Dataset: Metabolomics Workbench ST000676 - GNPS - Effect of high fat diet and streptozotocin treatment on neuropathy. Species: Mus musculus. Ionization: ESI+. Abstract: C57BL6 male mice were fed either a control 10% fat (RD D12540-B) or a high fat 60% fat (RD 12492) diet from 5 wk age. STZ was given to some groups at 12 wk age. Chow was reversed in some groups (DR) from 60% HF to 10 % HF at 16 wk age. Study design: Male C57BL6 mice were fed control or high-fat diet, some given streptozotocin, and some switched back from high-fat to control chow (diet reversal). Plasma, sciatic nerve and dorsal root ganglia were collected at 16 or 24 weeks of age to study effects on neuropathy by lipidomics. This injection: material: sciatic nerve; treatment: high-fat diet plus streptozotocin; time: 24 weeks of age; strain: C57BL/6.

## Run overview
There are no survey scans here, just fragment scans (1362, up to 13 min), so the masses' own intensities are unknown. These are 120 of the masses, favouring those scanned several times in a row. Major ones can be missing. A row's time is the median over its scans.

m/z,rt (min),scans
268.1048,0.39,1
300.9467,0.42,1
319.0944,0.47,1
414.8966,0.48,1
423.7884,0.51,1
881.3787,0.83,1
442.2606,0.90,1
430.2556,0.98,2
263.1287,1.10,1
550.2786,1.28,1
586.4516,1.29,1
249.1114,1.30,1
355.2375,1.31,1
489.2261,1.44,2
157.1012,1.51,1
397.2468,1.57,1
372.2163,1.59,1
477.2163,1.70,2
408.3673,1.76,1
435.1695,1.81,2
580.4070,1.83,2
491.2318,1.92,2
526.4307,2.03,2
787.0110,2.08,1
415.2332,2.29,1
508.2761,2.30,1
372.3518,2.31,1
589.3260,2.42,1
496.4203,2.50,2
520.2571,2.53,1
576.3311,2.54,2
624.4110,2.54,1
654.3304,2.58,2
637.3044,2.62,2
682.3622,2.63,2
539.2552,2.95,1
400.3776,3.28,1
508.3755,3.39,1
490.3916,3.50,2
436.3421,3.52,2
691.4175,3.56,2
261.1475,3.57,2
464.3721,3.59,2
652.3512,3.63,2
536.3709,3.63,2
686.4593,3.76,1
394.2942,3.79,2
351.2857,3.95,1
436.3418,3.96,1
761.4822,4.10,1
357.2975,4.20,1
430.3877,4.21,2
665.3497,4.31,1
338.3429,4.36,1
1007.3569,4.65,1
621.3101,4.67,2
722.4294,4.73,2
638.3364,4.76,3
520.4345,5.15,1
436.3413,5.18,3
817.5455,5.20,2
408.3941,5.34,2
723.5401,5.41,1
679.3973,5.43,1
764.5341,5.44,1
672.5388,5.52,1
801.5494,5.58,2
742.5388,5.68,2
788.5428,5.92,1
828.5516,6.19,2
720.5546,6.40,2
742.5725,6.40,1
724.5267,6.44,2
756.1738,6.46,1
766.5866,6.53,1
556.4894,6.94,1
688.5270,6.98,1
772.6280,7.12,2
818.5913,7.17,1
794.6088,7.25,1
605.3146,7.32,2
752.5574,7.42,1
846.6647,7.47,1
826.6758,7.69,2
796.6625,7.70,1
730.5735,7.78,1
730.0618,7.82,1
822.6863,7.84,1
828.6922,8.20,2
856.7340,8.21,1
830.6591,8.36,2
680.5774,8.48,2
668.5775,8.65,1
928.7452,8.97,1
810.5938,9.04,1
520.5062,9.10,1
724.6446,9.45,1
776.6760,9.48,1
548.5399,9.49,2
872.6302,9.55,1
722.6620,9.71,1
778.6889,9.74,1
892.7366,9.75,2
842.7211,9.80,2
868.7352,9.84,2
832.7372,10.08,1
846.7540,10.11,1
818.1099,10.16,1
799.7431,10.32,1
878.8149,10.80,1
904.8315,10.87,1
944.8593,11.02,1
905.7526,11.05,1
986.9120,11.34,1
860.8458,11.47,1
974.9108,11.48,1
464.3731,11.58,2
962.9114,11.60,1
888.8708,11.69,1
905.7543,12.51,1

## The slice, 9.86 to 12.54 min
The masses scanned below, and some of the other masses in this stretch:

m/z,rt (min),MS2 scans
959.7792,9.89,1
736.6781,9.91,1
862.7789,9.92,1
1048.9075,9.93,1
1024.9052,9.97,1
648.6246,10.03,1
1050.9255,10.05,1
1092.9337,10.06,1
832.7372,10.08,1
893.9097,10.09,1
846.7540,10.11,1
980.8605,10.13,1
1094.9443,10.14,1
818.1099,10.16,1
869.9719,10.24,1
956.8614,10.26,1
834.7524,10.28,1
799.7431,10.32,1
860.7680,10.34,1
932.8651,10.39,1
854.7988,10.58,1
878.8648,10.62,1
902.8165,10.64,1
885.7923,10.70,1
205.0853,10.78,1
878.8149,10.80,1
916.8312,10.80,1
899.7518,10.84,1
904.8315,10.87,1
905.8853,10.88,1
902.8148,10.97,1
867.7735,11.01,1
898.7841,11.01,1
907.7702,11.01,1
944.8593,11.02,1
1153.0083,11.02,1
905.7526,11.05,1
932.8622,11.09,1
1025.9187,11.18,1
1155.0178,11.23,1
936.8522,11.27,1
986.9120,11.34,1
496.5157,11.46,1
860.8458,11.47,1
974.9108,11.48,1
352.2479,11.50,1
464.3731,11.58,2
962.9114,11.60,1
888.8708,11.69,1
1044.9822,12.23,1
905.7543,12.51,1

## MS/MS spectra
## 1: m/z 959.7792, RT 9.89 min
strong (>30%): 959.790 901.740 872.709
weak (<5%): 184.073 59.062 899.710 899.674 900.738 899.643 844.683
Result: Ion formula probably C61H103N2O6+. Another ion of the same compound would help confirm this.
Peaks:
- 872.709 C57H94NO5+
- 899.710 C59H95O6+
- 900.738 C59H98NO5+
- 901.740 C58H97N2O5+
- 959.790 precursor

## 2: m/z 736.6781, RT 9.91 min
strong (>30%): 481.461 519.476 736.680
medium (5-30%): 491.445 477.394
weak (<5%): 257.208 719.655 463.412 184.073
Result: Ion formula probably C46H90NO5+.
Peaks:
- 481.461 C31H61O3+
- 491.445 C32H59O3+
- 519.476 C34H63O3+
- 736.680 precursor

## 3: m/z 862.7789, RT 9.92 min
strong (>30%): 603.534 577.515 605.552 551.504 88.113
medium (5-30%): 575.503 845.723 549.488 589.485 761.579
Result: Ion C54H104NO6+, likely [M+NH4]+ of C54H100O6; structure open. Class: Glycerolipids.
Peaks:
- 549.488 C35H65O4+
- 551.504 C35H67O4+
- 575.503 C37H67O4+
- 577.515 C37H69O4+
- 603.534 C39H71O4+
- 605.552 C39H73O4+

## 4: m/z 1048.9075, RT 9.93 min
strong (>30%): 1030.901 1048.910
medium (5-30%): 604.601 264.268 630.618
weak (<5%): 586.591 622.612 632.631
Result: Ion formula probably C64H122NO9+. Class: Sphingolipids.
Peaks:
- 264.268 C18H34N+
- 586.591 C40H76NO+
- 604.601 C40H78NO2+
- 630.618 C42H80NO2+
- 1030.901 C64H120NO8+
- 1048.910 precursor

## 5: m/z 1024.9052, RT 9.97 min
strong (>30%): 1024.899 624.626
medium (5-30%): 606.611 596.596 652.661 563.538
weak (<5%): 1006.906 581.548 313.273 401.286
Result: Ion formula probably C62H120NO9+. What was isolated is the M+2 isotope of that ion.

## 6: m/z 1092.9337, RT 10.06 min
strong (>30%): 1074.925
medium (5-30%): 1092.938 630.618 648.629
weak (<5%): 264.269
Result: Ion C66H126NO10+, likely [M+H]+ of C66H125NO10; structure open. Class: Sphingolipids.
Peaks:
- 630.618 C42H80NO2+
- 648.629 C42H82NO3+
- 1074.925 C66H124NO9+
- 1092.938 precursor
Chance of each structure for C66H125NO10 [M+H]+:
- CCCCCCC=CCCCCCCCCCC(=O)OC1C(OCC(NC(=O)C(O)CCCCCCCCCCCCCCCCCCCCCC)C(O)C=CCCCCCCCCCCCCC)OC(CO)C(O)C1O, p=15%
- not listed, p=85%

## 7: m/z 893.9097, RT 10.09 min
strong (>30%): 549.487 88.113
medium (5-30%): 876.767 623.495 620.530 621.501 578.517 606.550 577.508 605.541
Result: Fragments with one fitting formula: 88.113 C5H14N+.

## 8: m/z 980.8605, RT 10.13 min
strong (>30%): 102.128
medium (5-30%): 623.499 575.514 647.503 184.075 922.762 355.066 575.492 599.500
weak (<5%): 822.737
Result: Ion formula probably C63H114NO6+.
Peaks:
- 184.075 C12H10NO+
- 599.500 C39H67O4+
- 623.499 C41H67O4+

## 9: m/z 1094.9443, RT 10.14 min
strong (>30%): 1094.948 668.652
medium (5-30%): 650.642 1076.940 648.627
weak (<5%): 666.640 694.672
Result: Ion C66H128NO10+, likely [M+H]+ of C66H127NO10; structure open. A better scan would help confirm this.
Peaks:
- 648.627 C42H82NO3+
- 650.642 C42H84NO3+
- 666.640 C42H84NO4+
- 668.652 C42H86NO4+
- 1076.940 C66H126NO9+
- 1094.948 precursor

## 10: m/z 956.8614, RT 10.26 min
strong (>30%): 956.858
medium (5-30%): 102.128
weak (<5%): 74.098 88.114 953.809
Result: Ion formula probably C61H114NO6+. A better scan would help confirm this.

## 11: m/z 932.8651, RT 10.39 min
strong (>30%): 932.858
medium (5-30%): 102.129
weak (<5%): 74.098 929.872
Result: Ion formula probably C59H114NO6+. A better scan would help confirm this.

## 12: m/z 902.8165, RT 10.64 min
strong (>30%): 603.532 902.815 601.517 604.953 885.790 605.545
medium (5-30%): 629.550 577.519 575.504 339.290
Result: [M+NH4]+ of TG 54:3, C57H104O6 (rule-based lipid annotation).
Peaks:
- 339.290 C21H39O3+
- 575.504 C37H67O4+
- 577.519 C37H69O4+
- 601.517 C39H69O4+
- 603.532 C39H71O4+
- 629.550 C41H73O4+
- 885.790 C57H105O6+
- 902.815 precursor

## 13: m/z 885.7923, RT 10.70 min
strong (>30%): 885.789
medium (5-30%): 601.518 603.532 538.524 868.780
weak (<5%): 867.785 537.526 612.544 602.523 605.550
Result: Elutes with scan 12, and together they fit one molecule, C57H104O6, as [M+NH4]+ there and [M+H]+ here. That would make the ion C57H105O6+.
Peaks:
- 601.518 C39H69O4+
- 603.532 C39H71O4+
- 605.550 C39H73O4+
- 612.544 C41H72O3+•
- 885.789 precursor

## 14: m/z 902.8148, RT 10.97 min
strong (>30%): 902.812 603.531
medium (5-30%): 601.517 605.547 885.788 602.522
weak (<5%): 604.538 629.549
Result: triacylglycerol; TG 54:3; C57H104O6; [M+NH4]+.
Peaks:
- 601.517 C39H69O4+
- 603.531 C39H71O4+
- 605.547 C39H73O4+
- 885.788 C57H105O6+
- 902.812 precursor

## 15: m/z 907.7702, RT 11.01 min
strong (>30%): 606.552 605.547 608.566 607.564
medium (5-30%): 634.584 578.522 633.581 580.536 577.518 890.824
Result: Elutes with scan 14, and the two masses fit one molecule, C57H104O6, as [M+NH4]+ there and [M+Na]+ here. So this ion is probably C57H104NaO6+.
Peaks:
- 633.581 C41H77O4+

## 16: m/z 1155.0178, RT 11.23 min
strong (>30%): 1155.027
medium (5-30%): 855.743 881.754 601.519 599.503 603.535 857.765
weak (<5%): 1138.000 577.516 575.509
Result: The ion is C73H136NO8+. Class: Glycerolipids.
Peaks:
- 855.743 C55H99O6+
- 881.754 C57H101O6+
- 1138.000 C73H133O8+
- 1155.027 precursor

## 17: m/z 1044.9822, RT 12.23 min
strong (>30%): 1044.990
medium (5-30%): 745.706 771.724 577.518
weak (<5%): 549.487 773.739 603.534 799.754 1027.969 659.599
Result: Ion formula probably C67H130NO6+.
Peaks:
- 577.518 C37H69O4+
- 603.534 C39H71O4+
- 659.599 C43H79O4+
- 745.706 C49H93O4+
- 771.724 C51H95O4+
- 773.739 C51H97O4+
- 799.754 C53H99O4+
- 1044.990 precursor

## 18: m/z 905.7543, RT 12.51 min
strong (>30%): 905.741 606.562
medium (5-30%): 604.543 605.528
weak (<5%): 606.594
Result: Ion formula probably C57H102NaO6+.
Peaks:
- 604.543 C39H72O4+•

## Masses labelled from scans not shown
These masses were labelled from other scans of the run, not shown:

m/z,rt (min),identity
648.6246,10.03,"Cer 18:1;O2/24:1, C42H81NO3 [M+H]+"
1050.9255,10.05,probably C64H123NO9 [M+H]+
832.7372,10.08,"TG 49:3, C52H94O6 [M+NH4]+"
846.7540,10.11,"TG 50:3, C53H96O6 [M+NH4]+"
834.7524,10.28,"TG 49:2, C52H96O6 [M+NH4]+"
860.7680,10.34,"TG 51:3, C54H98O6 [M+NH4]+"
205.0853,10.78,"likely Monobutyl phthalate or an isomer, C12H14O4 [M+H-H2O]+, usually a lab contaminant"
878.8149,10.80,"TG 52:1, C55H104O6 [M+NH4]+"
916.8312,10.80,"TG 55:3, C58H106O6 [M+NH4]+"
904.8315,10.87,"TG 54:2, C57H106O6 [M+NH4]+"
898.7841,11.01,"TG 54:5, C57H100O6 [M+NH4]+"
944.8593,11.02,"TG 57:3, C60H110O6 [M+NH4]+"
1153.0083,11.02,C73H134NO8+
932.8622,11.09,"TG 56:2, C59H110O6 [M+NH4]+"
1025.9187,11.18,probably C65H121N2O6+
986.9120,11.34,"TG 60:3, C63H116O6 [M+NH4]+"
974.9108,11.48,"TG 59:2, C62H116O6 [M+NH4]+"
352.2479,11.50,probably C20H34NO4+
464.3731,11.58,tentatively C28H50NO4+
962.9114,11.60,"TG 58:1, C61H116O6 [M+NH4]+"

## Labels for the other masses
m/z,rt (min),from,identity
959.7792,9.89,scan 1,tentatively C61H103N2O6+
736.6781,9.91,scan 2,tentatively C46H90NO5+
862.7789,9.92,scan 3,probably C54H100O6 [M+NH4]+
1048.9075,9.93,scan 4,tentatively C64H122NO9+
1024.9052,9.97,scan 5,perhaps an isotope peak of C62H120NO9+
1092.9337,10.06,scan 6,probably C66H125NO10 [M+H]+
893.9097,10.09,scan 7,not assigned
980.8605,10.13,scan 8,tentatively C63H114NO6+
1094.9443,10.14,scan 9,probably C66H127NO10 [M+H]+
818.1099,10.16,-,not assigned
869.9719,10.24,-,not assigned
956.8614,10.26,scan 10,tentatively C61H114NO6+
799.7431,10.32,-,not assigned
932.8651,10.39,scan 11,tentatively C59H114NO6+
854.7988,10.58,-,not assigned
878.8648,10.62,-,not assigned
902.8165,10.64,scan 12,"TG 54:3, C57H104O6 [M+NH4]+"
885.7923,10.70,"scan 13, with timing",probably [M+H]+ of the molecule that gives 902.8165 (TG 54:3)
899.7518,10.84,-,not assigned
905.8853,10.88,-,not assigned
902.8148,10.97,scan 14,"TG 54:3, C57H104O6 [M+NH4]+"
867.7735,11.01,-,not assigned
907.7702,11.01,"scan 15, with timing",probably [M+Na]+ of the molecule that gives 902.8148 (TG 54:3)
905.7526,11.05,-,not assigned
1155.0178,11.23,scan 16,C73H136NO8+
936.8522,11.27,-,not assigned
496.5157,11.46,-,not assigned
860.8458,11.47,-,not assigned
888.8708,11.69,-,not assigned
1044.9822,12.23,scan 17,tentatively C67H130NO6+
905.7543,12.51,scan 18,tentatively C57H102NaO6+

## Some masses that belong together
- At 10.64 min, 2 masses probably come from one molecule, TG 54:3 (C57H104O6): 902.8165 [M+NH4]+ and 885.7923 [M+H]+.
- At 10.97 min, 2 masses probably come from one molecule, TG 54:3 (C57H104O6): 902.8148 [M+NH4]+ and 907.7702 [M+Na]+.